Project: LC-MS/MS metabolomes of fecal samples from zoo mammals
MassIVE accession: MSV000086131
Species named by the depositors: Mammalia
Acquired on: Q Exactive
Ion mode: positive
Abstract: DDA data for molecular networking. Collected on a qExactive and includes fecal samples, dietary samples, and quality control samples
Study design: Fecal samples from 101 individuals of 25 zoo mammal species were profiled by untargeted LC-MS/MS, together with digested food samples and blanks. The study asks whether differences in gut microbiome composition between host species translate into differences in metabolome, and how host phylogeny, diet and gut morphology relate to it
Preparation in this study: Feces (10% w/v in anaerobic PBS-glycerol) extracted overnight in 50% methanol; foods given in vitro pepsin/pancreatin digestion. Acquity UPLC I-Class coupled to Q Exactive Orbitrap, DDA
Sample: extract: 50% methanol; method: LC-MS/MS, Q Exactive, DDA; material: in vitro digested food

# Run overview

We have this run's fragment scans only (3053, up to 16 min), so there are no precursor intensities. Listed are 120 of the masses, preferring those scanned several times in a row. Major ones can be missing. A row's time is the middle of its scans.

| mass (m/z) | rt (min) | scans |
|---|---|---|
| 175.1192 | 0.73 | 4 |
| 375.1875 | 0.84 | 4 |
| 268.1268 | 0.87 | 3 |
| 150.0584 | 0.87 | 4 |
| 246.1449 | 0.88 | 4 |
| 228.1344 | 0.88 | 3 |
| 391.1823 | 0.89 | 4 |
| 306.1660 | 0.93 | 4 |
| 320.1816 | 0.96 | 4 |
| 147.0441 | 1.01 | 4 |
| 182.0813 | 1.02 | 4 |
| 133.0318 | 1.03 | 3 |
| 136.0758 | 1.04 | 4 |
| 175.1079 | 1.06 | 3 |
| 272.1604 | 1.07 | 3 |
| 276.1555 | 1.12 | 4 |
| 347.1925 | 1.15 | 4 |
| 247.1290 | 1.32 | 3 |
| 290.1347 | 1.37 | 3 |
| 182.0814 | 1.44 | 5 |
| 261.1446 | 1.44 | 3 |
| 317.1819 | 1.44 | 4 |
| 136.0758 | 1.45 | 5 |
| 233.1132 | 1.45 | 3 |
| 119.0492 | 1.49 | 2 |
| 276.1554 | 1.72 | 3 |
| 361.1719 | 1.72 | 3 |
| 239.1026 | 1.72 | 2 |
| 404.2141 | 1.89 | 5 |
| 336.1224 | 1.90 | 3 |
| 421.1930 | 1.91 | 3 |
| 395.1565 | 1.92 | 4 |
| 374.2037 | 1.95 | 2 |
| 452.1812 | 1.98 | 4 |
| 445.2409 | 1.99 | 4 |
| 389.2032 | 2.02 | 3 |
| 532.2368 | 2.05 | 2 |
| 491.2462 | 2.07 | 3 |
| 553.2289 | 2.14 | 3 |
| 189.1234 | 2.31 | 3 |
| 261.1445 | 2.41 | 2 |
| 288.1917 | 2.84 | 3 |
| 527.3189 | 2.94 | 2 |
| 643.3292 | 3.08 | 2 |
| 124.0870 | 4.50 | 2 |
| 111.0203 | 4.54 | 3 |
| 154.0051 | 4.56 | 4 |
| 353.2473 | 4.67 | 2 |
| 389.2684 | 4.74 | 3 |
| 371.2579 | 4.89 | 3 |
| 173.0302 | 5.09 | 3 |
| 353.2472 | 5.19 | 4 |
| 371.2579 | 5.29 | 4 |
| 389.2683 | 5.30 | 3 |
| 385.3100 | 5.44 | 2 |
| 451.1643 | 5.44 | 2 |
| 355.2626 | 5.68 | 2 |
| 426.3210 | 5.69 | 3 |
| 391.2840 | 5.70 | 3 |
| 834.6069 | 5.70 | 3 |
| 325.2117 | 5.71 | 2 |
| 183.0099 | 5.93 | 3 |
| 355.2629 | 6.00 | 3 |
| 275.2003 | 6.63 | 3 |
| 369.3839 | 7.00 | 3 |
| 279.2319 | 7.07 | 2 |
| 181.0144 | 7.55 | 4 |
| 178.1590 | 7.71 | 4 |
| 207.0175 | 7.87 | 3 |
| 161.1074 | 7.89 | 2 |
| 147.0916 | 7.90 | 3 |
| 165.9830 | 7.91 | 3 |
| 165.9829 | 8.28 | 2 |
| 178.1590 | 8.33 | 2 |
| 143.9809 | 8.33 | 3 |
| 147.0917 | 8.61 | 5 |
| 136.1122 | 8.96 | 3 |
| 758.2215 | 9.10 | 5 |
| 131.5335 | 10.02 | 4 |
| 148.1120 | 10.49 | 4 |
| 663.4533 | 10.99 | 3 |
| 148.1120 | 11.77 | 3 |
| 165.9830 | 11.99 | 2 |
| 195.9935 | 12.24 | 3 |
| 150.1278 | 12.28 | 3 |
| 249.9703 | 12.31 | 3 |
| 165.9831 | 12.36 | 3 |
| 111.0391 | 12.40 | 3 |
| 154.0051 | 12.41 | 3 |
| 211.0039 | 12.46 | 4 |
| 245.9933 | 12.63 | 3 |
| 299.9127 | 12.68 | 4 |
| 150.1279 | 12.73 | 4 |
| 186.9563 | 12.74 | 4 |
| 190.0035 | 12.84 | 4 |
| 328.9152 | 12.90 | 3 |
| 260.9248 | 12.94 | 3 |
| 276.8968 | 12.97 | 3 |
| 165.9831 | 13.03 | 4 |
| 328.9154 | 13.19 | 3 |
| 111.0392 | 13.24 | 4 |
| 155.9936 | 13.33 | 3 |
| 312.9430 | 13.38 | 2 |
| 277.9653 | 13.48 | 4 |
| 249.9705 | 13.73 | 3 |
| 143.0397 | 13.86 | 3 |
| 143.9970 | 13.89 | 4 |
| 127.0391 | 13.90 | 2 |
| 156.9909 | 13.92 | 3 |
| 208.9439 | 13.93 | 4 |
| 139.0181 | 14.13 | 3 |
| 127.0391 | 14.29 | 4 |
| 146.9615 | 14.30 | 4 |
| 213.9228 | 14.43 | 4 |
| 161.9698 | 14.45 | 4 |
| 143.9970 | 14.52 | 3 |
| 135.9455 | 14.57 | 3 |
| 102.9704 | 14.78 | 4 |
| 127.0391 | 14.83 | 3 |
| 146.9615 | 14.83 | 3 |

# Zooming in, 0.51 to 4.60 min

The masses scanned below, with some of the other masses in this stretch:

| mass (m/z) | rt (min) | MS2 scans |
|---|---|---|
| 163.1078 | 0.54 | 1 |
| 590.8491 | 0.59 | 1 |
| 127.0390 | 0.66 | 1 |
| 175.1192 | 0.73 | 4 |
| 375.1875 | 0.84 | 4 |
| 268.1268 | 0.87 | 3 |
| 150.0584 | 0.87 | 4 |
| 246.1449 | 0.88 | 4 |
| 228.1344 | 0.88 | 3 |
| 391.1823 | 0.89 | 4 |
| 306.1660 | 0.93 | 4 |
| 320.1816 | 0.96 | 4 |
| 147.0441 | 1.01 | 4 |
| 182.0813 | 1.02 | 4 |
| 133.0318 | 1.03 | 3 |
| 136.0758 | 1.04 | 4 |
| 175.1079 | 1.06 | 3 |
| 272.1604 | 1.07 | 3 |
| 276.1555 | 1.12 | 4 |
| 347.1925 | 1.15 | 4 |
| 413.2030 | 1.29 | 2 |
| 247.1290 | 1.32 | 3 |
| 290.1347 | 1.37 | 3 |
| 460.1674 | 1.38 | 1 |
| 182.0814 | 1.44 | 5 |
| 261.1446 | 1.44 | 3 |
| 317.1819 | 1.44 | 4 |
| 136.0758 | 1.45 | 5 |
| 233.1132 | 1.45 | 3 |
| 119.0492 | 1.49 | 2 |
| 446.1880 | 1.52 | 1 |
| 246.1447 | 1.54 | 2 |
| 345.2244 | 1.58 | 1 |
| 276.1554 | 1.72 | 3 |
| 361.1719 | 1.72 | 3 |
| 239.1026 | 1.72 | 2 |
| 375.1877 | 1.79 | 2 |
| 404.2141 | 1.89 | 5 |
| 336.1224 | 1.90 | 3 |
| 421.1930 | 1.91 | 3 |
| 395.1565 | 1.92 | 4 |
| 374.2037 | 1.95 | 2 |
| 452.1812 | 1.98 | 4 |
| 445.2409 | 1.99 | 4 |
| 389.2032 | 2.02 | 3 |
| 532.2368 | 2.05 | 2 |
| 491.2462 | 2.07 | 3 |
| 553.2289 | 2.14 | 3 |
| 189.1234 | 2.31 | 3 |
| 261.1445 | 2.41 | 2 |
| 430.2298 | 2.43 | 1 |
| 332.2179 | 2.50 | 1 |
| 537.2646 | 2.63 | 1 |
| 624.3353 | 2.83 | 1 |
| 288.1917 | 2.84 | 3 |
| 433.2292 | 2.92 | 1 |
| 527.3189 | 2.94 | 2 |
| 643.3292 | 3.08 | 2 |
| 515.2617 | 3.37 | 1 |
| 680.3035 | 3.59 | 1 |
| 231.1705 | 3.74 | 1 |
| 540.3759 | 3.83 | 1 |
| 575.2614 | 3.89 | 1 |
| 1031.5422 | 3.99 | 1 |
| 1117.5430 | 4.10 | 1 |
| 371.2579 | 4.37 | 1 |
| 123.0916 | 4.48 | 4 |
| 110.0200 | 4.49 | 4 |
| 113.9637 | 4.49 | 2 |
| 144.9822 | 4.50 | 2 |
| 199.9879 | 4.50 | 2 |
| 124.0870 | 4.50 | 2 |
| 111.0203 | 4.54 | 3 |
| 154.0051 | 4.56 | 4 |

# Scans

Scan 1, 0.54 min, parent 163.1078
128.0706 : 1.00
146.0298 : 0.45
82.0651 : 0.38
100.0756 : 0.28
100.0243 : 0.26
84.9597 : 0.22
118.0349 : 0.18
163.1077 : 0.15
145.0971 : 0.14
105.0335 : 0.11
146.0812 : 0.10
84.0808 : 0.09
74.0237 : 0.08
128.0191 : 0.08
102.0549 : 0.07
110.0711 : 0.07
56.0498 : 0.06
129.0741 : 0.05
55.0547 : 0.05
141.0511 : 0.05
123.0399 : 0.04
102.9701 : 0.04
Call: C6H15N2O3+; most likely C6H14N2O3 as [M+H]+. No structure assigned. Class: Carboxylic acids and derivatives.
Assigned peaks: 163.1077 C6H15N2O3+ precursor; 146.0812 C6H12NO3+ loss of NH3; 145.0971 C6H13N2O2+ loss of H2O; 128.0706 C6H10NO2+ loss of H2O + NH3; 102.0549 C4H8NO2+ loss of C2H7NO; 100.0756 C5H10NO+ loss of CH5NO2; 84.0808 C5H10N+ loss of CH5NO3; 82.0651 C5H8N+; 74.0237 C2H4NO2+ loss of C4H11NO; 56.0498 C3H6N+; 55.0547 C4H7+
Structure candidates for C6H14N2O3 [M+H]+, most likely first: 0.37 5-hydroxylysine, NCC(O)CCC(N)C(=O)O; 0.05 2,6-diamino-6-hydroxyhexanoic acid, NC(O)CCCC(N)C(=O)O; 0.58 none of these

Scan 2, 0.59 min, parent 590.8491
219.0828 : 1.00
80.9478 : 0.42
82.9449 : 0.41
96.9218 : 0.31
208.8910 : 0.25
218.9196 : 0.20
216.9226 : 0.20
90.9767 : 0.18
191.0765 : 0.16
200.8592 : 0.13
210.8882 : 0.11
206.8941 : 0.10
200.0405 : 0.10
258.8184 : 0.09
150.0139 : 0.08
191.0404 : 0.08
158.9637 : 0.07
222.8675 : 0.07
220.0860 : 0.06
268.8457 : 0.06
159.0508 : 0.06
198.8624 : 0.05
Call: Reads as inorganic or metal-containing ion.

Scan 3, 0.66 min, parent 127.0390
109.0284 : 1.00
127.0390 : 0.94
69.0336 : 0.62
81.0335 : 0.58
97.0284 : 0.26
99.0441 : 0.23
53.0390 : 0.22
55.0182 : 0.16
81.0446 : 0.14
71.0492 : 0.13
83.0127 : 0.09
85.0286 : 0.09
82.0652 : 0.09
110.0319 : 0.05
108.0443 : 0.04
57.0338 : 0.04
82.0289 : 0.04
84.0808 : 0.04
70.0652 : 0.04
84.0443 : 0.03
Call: Level 3: related to the [M+H-H2O]+ ion of Monomethyl glutaric acid, COC(=O)CCCC(=O)O, with -H2 (-2.0157 Da). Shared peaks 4, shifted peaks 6. Ion formula C6H7O3+. The scaffold is a hypothesis.
Assigned peaks: 127.0390 C6H7O3+ precursor; 109.0284 C6H5O2+ loss of H2O; 99.0441 C5H7O2+ loss of CO; 97.0284 C5H5O2+ loss of CH2O; 85.0286 C4H5O2+ loss of C2H2O; 83.0127 C4H3O2+ loss of C2H4O; 81.0335 C5H5O+ loss of CH2O2; 71.0492 C4H7O+ loss of C2O2; 69.0336 C4H5O+ loss of C2H2O2; 57.0338 C3H5O+ loss of C3H2O2; 55.0182 C3H3O+ loss of C3H4O2; 53.0390 C4H5+ loss of C2H2O3

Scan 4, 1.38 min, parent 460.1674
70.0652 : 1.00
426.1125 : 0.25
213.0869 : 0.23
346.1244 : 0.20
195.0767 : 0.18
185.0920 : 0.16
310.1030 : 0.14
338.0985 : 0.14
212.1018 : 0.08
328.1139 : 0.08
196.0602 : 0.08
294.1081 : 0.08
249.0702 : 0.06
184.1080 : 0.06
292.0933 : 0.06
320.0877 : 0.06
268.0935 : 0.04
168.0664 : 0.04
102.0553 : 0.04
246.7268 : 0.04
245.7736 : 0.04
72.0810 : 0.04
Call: C17H26N5O10+; most likely C17H25N5O10 as [M+H]+. No structure assigned.
Assigned peaks: 346.1244 C13H20N3O8+; 338.0985 C14H16N3O7+; 328.1139 C13H18N3O7+; 320.0877 C14H14N3O6+; 310.1030 C13H16N3O6+; 294.1081 C13H16N3O5+; 292.0933 C13H14N3O5+; 268.0935 C11H14N3O5+; 213.0869 C9H13N2O4+; 196.0602 C9H10NO4+; 195.0767 C9H11N2O3+; 185.0920 C8H13N2O3+; 184.1080 C8H14N3O2+; 168.0664 C8H10NO3+; 102.0553 C4H8NO2+; 70.0652 C4H8N+
Structure candidates for C17H25N5O10 [M+H]+, most likely first: 0.20 NC(=O)CC(N)C(=O)N1CCCC1C(=O)NC(CC(=O)O)C(=O)NC(CC(=O)O)C(=O)O (in silico); 0.80 none of these

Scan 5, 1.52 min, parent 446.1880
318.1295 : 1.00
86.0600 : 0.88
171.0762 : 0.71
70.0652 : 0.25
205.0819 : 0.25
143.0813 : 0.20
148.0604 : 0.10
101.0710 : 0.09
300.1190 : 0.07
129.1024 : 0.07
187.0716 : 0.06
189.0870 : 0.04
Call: C17H28N5O9+; most likely C17H27N5O9 as [M+H]+. No structure assigned. Class: Carboxylic acids and derivatives.
Assigned peaks: 318.1295 C12H20N3O7+; 300.1190 C12H18N3O6+; 205.0819 C7H13N2O5+; 187.0716 C7H11N2O4+; 171.0762 C7H11N2O3+; 148.0604 C5H10NO4+; 143.0813 C6H11N2O2+; 129.1024 C6H13N2O+; 101.0710 C4H9N2O+; 86.0600 C4H8NO+; 70.0652 C4H8N+
Structure candidates for C17H27N5O9 [M+H]+, most likely first: 0.11 CC(NC(=O)CN)C(=O)N1CC(O)CC1C(=O)NCC(=O)NC(CCC(=O)O)C(=O)O (in silico); 0.89 none of these

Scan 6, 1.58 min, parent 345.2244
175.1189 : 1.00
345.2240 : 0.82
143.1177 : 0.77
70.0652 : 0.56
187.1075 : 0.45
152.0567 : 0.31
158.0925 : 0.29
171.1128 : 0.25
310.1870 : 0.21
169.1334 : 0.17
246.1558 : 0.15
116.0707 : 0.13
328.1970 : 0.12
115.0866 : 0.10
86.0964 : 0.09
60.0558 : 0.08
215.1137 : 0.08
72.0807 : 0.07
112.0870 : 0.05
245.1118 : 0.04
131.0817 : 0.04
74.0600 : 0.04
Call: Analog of isoleucylarginine (CCC(C)C(N)C(=O)NC(CCCN=C(N)N)C(=O)O); mass difference +57.0215, +C2H3NO. (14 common, 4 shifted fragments) Formula C14H28N6O4, [M+H]+. The scaffold is a hypothesis.
Assigned peaks: 345.2240 C14H29N6O4+ precursor; 328.1970 C14H26N5O4+ loss of NH3; 310.1870 C14H24N5O3+ loss of H2O + NH3; 215.1137 C8H15N4O3+; 187.1075 C8H15N2O3+; 175.1189 C6H15N4O2+; 158.0925 C6H12N3O2+; 143.1177 C7H15N2O+; 116.0707 C5H10NO2+; 115.0866 C5H11N2O+; 112.0870 C5H10N3+; 86.0964 C5H12N+; 72.0807 C4H10N+; 70.0652 C4H8N+

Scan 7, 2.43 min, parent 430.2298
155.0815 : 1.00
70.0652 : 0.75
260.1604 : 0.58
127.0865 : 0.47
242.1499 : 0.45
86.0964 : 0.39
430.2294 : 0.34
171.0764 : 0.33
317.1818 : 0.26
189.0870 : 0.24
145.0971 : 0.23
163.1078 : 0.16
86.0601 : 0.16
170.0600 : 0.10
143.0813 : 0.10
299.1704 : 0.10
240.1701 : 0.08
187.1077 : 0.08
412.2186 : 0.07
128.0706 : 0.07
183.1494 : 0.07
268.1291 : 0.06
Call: C18H32N5O7+; most likely C18H31N5O7 as [M+H]+. No structure assigned.
Assigned peaks: 430.2294 C18H32N5O7+ precursor; 412.2186 C18H30N5O6+ loss of H2O; 317.1818 C13H25N4O5+; 299.1704 C13H23N4O4+; 268.1291 C12H18N3O4+; 260.1604 C11H22N3O4+; 242.1499 C11H20N3O3+; 240.1701 C12H22N3O2+; 189.0870 C7H13N2O4+; 187.1077 C8H15N2O3+; 183.1494 C10H19N2O+; 171.0764 C7H11N2O3+; 170.0600 C11H8NO+; 163.1078 C6H15N2O3+; 155.0815 C7H11N2O2+; 145.0971 C6H13N2O2+; 143.0813 C6H11N2O2+; 128.0706 C6H10NO2+; 127.0865 C6H11N2O+; 86.0964 C5H12N+; 86.0601 C4H8NO+; 70.0652 C4H8N+

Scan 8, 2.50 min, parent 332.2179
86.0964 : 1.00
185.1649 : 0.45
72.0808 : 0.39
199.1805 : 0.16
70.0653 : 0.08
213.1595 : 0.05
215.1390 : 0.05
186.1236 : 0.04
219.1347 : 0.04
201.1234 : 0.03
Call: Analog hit: H-Leu-Ile-OH | CCC(C)C(NC(=O)C(N)CC(C)C)C(=O)O | [M+H]+ | delta +87.0320 | +C3H5NO2. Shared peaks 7, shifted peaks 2. Formula C15H29N3O5, [M+H]+. The link is tentative.
Assigned peaks: 219.1347 C9H19N2O4+; 199.1805 C11H23N2O+; 185.1649 C10H21N2O+; 86.0964 C5H12N+; 72.0808 C4H10N+; 70.0653 C4H8N+

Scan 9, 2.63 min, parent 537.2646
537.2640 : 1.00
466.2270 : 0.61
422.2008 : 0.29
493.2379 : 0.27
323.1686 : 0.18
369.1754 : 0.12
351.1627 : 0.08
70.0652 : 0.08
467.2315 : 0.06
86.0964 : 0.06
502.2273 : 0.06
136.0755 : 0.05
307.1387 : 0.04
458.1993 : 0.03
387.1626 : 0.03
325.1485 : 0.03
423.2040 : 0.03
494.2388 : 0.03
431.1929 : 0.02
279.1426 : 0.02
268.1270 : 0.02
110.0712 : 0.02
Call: C22H38N6NaO8+; most likely C22H38N6O8 as [M+Na]+. No structure assigned.
Assigned peaks: 537.2640 C22H38N6NaO8+ precursor; 493.2379 C20H34N6NaO7+ loss of C2H4O; 466.2270 C19H33N5NaO7+ loss of C3H5NO; 422.2008 C17H29N5NaO6+; 369.1754 C14H26N4NaO6+; 325.1485 C12H22N4NaO5+; 323.1686 C13H24N4NaO4+; 136.0755 C8H10NO+; 86.0964 C5H12N+; 70.0652 C4H8N+

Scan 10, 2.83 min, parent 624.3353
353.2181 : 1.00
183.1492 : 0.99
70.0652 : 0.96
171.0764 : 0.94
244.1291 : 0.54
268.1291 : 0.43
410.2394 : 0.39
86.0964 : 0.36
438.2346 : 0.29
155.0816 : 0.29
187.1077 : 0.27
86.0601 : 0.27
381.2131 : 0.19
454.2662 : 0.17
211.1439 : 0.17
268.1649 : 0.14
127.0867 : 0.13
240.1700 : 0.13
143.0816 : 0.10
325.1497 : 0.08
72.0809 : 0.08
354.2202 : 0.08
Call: C28H46N7O9+; most likely C28H45N7O9 as [M+H]+. No structure assigned.
Assigned peaks: 454.2662 C21H36N5O6+; 438.2346 C20H32N5O6+; 268.1649 C13H22N3O3+; 268.1291 C12H18N3O4+; 244.1291 C10H18N3O4+; 240.1700 C12H22N3O2+; 211.1439 C11H19N2O2+; 187.1077 C8H15N2O3+; 183.1492 C10H19N2O+; 171.0764 C7H11N2O3+; 155.0816 C7H11N2O2+; 143.0816 C6H11N2O2+; 127.0867 C6H11N2O+; 86.0964 C5H12N+; 86.0601 C4H8NO+; 72.0809 C4H10N+; 70.0652 C4H8N+

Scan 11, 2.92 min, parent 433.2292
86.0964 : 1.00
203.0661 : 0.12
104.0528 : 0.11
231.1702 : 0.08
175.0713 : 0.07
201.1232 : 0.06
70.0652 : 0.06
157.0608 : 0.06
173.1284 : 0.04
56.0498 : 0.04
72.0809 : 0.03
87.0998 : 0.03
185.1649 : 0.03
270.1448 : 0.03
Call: C18H33N4O8+; most likely C18H32N4O8 as [M+H]+. No structure assigned.
Assigned peaks: 231.1702 C11H23N2O3+; 203.0661 C7H11N2O5+; 201.1232 C9H17N2O3+; 175.0713 C6H11N2O4+; 173.1284 C8H17N2O2+; 157.0608 C6H9N2O3+; 86.0964 C5H12N+; 70.0652 C4H8N+

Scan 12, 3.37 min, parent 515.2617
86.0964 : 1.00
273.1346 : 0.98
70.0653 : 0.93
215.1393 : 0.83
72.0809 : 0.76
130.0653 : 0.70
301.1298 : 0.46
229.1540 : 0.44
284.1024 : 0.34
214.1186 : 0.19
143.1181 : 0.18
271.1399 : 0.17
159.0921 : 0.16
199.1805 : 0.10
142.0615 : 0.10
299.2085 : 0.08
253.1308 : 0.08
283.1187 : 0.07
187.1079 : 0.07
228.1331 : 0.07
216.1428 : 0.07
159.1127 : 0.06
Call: C25H35N6O6+; most likely C25H34N6O6 as [M+H]+. No structure assigned.
Assigned peaks: 301.1298 C15H17N4O3+; 299.2085 C14H27N4O3+; 284.1024 C15H14N3O3+; 283.1187 C15H15N4O2+; 273.1346 C14H17N4O2+; 271.1399 C11H19N4O4+; 229.1540 C11H21N2O3+; 215.1393 C10H19N2O3+; 214.1186 C9H16N3O3+; 199.1805 C11H23N2O+; 187.1079 C8H15N2O3+; 159.1127 C7H15N2O2+; 159.0921 C10H11N2+; 143.1181 C7H15N2O+; 142.0615 C5H8N3O2+; 130.0653 C9H8N+; 86.0964 C5H12N+; 72.0809 C4H10N+; 70.0653 C4H8N+
Structure candidates for C25H34N6O6 [M+H]+, most likely first: 0.23 CC(C)C(NC(=O)C(Cc1c[nH]c2ccccc12)NC(=O)C(N)CC(N)=O)C(=O)N1CCCC1C(=O)O (in silico); 0.77 none of these

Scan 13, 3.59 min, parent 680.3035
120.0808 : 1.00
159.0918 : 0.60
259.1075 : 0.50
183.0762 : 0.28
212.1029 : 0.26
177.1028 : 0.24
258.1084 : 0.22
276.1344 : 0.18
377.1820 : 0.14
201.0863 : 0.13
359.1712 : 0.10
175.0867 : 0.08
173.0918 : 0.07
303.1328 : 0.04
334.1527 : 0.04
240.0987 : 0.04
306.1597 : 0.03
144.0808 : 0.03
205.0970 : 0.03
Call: C33H42N7O9+; most likely C33H41N7O9 as [M+H]+. No structure assigned.
Assigned peaks: 377.1820 C18H25N4O5+; 276.1344 C14H18N3O3+; 259.1075 C14H15N2O3+; 258.1084 C10H16N3O5+; 212.1029 C9H14N3O3+; 201.0863 C8H13N2O4+; 183.0762 C8H11N2O3+; 177.1028 C10H13N2O+; 175.0867 C10H11N2O+; 173.0918 C7H13N2O3+; 159.0918 C10H11N2+; 120.0808 C8H10N+
Structure candidates for C33H41N7O9 [M+H]+, most likely first: 0.17 CC(NC(=O)C(Cc1c[nH]c2ccccc12)NC(=O)C(Cc1ccccc1)NC(=O)CNC(=O)C(C)NC(=O)C(N)CCC(=O)O)C(=O)O (in silico); 0.83 none of these

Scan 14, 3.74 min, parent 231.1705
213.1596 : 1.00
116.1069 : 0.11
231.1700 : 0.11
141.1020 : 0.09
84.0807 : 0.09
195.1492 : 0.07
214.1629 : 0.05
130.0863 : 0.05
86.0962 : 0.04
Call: Ion formula C11H23N2O3+; adduct and structure open.
Assigned peaks: 231.1700 C11H23N2O3+ precursor; 213.1596 C11H21N2O2+ loss of H2O; 195.1492 C11H19N2O+ loss of 2 H2O; 141.1020 C7H13N2O+ loss of C4H10O2; 130.0863 C6H12NO2+; 116.1069 C6H14NO+; 86.0962 C5H12N+; 84.0807 C5H10N+

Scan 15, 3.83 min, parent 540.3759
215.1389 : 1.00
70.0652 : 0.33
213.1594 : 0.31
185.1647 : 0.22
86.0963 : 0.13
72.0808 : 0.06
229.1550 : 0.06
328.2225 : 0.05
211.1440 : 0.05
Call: C27H50N5O6+; most likely C27H49N5O6 as [M+H]+. No structure assigned.
Assigned peaks: 328.2225 C16H30N3O4+; 229.1550 C11H21N2O3+; 215.1389 C10H19N2O3+; 213.1594 C11H21N2O2+; 211.1440 C11H19N2O2+; 185.1647 C10H21N2O+; 86.0963 C5H12N+; 72.0808 C4H10N+; 70.0652 C4H8N+

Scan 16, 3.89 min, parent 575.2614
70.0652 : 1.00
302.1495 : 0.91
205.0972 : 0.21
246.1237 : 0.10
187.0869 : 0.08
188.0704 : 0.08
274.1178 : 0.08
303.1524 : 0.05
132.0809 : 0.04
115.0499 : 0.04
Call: Ion formula C30H35N6O6+; adduct and structure open.
Assigned peaks: 302.1495 C16H20N3O3+; 274.1178 C14H16N3O3+; 246.1237 C13H16N3O2+; 205.0972 C11H13N2O2+; 188.0704 C11H10NO2+; 187.0869 C11H11N2O+; 132.0809 C9H10N+; 115.0499 C4H7N2O2+; 70.0652 C4H8N+

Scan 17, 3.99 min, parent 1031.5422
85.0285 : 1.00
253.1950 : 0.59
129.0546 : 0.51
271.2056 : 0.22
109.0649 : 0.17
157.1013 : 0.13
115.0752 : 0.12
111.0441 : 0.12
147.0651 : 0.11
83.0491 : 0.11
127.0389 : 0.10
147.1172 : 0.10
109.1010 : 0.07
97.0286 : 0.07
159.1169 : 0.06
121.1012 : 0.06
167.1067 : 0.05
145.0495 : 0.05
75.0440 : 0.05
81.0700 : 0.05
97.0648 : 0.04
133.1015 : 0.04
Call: Ion formula C51H83O21+; adduct and structure open.
Assigned peaks: 271.2056 C19H27O+; 253.1950 C19H25+; 167.1067 C10H15O2+; 159.1169 C12H15+; 157.1013 C12H13+; 147.1172 C11H15+; 147.0651 C6H11O4+; 145.0495 C6H9O4+; 133.1015 C10H13+; 129.0546 C6H9O3+; 127.0389 C6H7O3+; 121.1012 C9H13+; 115.0752 C6H11O2+; 111.0441 C6H7O2+; 109.1010 C8H13+; 109.0649 C7H9O+; 97.0648 C6H9O+; 97.0286 C5H5O2+; 85.0285 C4H5O2+; 83.0491 C5H7O+; 81.0700 C6H9+; 75.0440 C3H7O2+
Structure candidates, most likely first: 0.29 Protodioscin, CC(CCC1(O)OC2CC3C4CC=C5CC(OC6OC(CO)C(OC7OC(C)C(O)C(O)C7O)C(O)C6OC6OC(C)C(O)C(O)C6O)CCC5(C)C4CCC3(C)C2C1C)COC1OC(CO)C(O)C(O)C1O as [M+H-H2O]+; 0.06 Pseudoprotodioscin, CC1=C(CCC(C)COC2OC(CO)C(O)C(O)C2O)OC2CC3C4CC=C5CC(OC6OC(CO)C(OC7OC(C)C(O)C(O)C7O)C(O)C6OC6OC(C)C(O)C(O)C6O)CCC5(C)C4CCC3(C)C12 as [M+H]+; 0.04 CC(CCC1(O)OC2CC3C4CC=C5CC(OC6OC(CO)C(O)C(OC7OC(C)C(O)C(O)C7O)C6OC6OC(C)C(O)C(O)C6O)CCC5(C)C4CCC3(C)C2C1C)COC1OC(CO)C(O)C(O)C1O as [M+H-H2O]+; 0.61 none of these

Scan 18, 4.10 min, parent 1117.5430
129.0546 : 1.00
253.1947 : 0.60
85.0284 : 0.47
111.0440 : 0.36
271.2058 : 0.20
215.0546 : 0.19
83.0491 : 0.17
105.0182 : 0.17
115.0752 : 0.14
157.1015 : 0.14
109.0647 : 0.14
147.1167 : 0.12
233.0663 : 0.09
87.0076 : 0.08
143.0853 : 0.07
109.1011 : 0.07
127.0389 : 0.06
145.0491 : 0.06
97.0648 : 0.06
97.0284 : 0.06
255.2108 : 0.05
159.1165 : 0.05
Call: Ion formula C54H85O24+; adduct and structure open.
Assigned peaks: 271.2058 C19H27O+; 255.2108 C19H27+; 253.1947 C19H25+; 233.0663 C9H13O7+; 215.0546 C9H11O6+; 159.1165 C12H15+; 157.1015 C12H13+; 147.1167 C11H15+; 145.0491 C6H9O4+; 143.0853 C11H11+; 129.0546 C6H9O3+; 127.0389 C6H7O3+; 115.0752 C6H11O2+; 111.0440 C6H7O2+; 109.1011 C8H13+; 109.0647 C7H9O+; 105.0182 C3H5O4+; 97.0648 C6H9O+; 97.0284 C5H5O2+; 87.0076 C3H3O3+; 85.0284 C4H5O2+; 83.0491 C5H7O+

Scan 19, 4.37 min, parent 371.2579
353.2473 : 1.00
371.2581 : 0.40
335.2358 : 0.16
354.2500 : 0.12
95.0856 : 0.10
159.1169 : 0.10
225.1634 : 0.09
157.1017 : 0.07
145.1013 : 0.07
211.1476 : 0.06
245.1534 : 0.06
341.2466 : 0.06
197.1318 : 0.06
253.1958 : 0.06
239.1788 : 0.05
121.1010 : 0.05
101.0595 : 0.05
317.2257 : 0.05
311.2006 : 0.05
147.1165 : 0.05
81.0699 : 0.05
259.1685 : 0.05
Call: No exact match. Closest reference: cholic acid, CC(CCC(=O)O)C1CCC2C3C(O)CC4CC(O)CCC4(C)C3CC(O)C12C ([M+H-2H2O]+ 373.2737), shifted by -2.0157 (-H2). (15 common, 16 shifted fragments) Ion formula C24H35O3+. Treat the relationship as a lead only.
Assigned peaks: 371.2581 C24H35O3+ precursor; 353.2473 C24H33O2+ loss of H2O; 335.2358 C24H31O+ loss of 2 H2O; 317.2257 C24H29+ loss of 3 H2O; 259.1685 C17H23O2+; 253.1958 C19H25+; 245.1534 C16H21O2+; 239.1788 C18H23+; 225.1634 C17H21+; 211.1476 C16H19+; 197.1318 C15H17+; 159.1169 C12H15+; 157.1017 C12H13+; 147.1165 C11H15+; 145.1013 C11H13+; 121.1010 C9H13+

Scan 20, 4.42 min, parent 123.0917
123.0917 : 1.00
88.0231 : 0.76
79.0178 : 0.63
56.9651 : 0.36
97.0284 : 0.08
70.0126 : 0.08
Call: Tentative composition C7H11N2+. The call may need more than this one scan. Much of the strong signal is not assigned to this ion.

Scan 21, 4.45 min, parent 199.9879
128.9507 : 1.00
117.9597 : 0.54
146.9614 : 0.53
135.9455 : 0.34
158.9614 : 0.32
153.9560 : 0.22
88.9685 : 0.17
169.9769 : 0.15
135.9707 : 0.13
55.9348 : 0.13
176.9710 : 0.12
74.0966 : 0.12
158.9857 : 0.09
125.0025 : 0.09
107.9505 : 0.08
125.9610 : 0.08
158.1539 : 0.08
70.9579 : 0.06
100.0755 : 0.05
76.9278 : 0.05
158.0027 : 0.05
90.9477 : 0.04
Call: Reads as inorganic or metal-containing ion.

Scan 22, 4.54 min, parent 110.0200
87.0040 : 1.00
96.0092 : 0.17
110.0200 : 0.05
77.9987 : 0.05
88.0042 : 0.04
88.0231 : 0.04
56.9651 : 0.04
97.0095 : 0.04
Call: Reads as inorganic or metal-containing ion. A better scan would help confirm this.

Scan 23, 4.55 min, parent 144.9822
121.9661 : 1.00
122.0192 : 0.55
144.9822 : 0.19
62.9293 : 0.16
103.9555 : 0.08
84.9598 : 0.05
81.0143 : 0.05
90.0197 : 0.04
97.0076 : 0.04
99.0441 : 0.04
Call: Reads as inorganic or metal-containing ion.

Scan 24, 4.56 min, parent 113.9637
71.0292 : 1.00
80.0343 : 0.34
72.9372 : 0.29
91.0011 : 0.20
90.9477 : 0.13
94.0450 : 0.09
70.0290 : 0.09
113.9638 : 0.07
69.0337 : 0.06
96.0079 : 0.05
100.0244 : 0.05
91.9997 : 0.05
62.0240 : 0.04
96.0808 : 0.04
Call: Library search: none. No formula scored well.

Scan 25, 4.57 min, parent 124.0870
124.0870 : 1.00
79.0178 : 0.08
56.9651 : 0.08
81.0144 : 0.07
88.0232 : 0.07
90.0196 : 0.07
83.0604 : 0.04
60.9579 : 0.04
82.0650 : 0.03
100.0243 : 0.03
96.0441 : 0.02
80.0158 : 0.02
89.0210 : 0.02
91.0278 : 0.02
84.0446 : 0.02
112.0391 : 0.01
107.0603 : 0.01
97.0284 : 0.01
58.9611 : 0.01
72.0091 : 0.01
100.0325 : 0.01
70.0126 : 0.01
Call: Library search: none. No formula scored well. Neutral losses: NH3 to 107.0603. Low-mass fragments fit 107.0603 C6H7N2+, 83.0604 C4H7N2+, 82.0650 C5H8N+.

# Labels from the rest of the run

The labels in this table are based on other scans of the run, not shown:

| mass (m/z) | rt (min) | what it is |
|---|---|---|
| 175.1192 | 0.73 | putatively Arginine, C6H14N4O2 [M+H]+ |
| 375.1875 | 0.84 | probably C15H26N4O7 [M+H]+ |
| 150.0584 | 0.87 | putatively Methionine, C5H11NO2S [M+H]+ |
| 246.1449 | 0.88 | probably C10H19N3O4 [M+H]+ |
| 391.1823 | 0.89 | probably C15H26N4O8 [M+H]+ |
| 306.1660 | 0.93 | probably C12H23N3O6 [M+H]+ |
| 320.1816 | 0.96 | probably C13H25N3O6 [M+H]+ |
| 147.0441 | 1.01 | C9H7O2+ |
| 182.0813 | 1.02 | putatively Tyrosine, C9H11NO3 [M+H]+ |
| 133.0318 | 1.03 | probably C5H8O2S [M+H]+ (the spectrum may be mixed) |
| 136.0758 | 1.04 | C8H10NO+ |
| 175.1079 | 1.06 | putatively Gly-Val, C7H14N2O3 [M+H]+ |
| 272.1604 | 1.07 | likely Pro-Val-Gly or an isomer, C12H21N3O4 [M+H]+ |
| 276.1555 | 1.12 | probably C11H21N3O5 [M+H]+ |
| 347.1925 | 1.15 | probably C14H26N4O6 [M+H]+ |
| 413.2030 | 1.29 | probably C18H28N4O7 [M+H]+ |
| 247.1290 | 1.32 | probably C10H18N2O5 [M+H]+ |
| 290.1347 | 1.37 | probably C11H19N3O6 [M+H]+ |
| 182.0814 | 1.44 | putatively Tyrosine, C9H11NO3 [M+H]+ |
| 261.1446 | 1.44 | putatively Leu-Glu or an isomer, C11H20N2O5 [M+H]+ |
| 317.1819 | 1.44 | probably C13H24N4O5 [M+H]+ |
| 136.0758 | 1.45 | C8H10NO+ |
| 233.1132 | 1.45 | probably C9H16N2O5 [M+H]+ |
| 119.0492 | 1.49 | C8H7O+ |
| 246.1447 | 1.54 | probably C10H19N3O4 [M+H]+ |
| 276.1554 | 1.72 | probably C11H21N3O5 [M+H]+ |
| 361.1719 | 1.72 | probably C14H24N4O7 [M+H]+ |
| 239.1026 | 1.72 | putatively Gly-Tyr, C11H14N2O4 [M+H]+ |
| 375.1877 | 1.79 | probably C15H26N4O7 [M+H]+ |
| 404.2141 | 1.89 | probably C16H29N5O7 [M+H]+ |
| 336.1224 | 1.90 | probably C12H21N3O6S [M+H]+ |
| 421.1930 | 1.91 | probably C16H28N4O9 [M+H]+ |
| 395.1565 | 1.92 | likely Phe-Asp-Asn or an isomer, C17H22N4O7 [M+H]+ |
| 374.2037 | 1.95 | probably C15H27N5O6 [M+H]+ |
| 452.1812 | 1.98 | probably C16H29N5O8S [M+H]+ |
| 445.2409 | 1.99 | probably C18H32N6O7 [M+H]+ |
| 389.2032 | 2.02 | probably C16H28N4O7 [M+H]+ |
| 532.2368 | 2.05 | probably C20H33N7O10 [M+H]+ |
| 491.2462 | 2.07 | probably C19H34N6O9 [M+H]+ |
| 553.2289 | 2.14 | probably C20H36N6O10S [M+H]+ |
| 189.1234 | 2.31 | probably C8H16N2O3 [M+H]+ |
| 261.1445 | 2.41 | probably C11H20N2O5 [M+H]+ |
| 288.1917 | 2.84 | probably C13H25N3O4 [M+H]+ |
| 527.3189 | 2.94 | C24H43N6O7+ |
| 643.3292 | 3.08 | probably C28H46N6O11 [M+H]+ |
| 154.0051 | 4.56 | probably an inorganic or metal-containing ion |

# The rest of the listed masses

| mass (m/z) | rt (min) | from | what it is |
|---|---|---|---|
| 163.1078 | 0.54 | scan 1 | probably C6H14N2O3 [M+H]+ |
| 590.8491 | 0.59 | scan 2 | probably an inorganic or metal-containing ion |
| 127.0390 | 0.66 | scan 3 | C6H7O3+ |
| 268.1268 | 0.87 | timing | probably [M+Na]+ of the molecule that gives 246.1449 (C10H19N3O4) |
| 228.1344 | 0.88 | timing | probably [M+H-H2O]+ of the molecule that gives 246.1449 (C10H19N3O4) |
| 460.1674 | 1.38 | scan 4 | probably C17H25N5O10 [M+H]+ |
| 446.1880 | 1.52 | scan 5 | probably C17H27N5O9 [M+H]+ |
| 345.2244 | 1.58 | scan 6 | probably C14H28N6O4 [M+H]+ |
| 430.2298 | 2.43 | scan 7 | probably C18H31N5O7 [M+H]+ |
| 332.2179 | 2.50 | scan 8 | probably C15H29N3O5 [M+H]+ |
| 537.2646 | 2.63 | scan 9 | probably C22H38N6O8 [M+Na]+ |
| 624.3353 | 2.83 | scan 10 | probably C28H45N7O9 [M+H]+ |
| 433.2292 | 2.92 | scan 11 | probably C18H32N4O8 [M+H]+ |
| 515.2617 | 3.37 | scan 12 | probably C25H34N6O6 [M+H]+ |
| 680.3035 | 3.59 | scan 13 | probably C33H41N7O9 [M+H]+ |
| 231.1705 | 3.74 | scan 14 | C11H23N2O3+ |
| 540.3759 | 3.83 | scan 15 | probably C27H49N5O6 [M+H]+ |
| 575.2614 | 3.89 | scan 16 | C30H35N6O6+ |
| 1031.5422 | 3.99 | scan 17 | C51H83O21+ |
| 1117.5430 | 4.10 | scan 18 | C54H85O24+ |
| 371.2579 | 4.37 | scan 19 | C24H35O3+ |
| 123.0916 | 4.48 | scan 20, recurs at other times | tentatively C7H11N2+ (the spectrum may be mixed) (perhaps background, or a peak's tail) |
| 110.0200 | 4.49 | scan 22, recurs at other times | probably an inorganic or metal-containing ion (perhaps background, or a peak's tail) |
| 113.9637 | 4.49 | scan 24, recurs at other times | not assigned (perhaps background, or a peak's tail) |
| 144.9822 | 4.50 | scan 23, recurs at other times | probably an inorganic or metal-containing ion (perhaps background, or a peak's tail) |
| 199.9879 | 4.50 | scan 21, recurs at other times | probably an inorganic or metal-containing ion (perhaps background, or a peak's tail) |
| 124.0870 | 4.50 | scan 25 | not assigned |
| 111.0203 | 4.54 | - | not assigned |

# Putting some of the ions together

- At 0.88 min, 3 masses probably come from one molecule, C10H19N3O4: 246.1449 [M+H]+, 268.1268 [M+Na]+ and 228.1344 [M+H-H2O]+.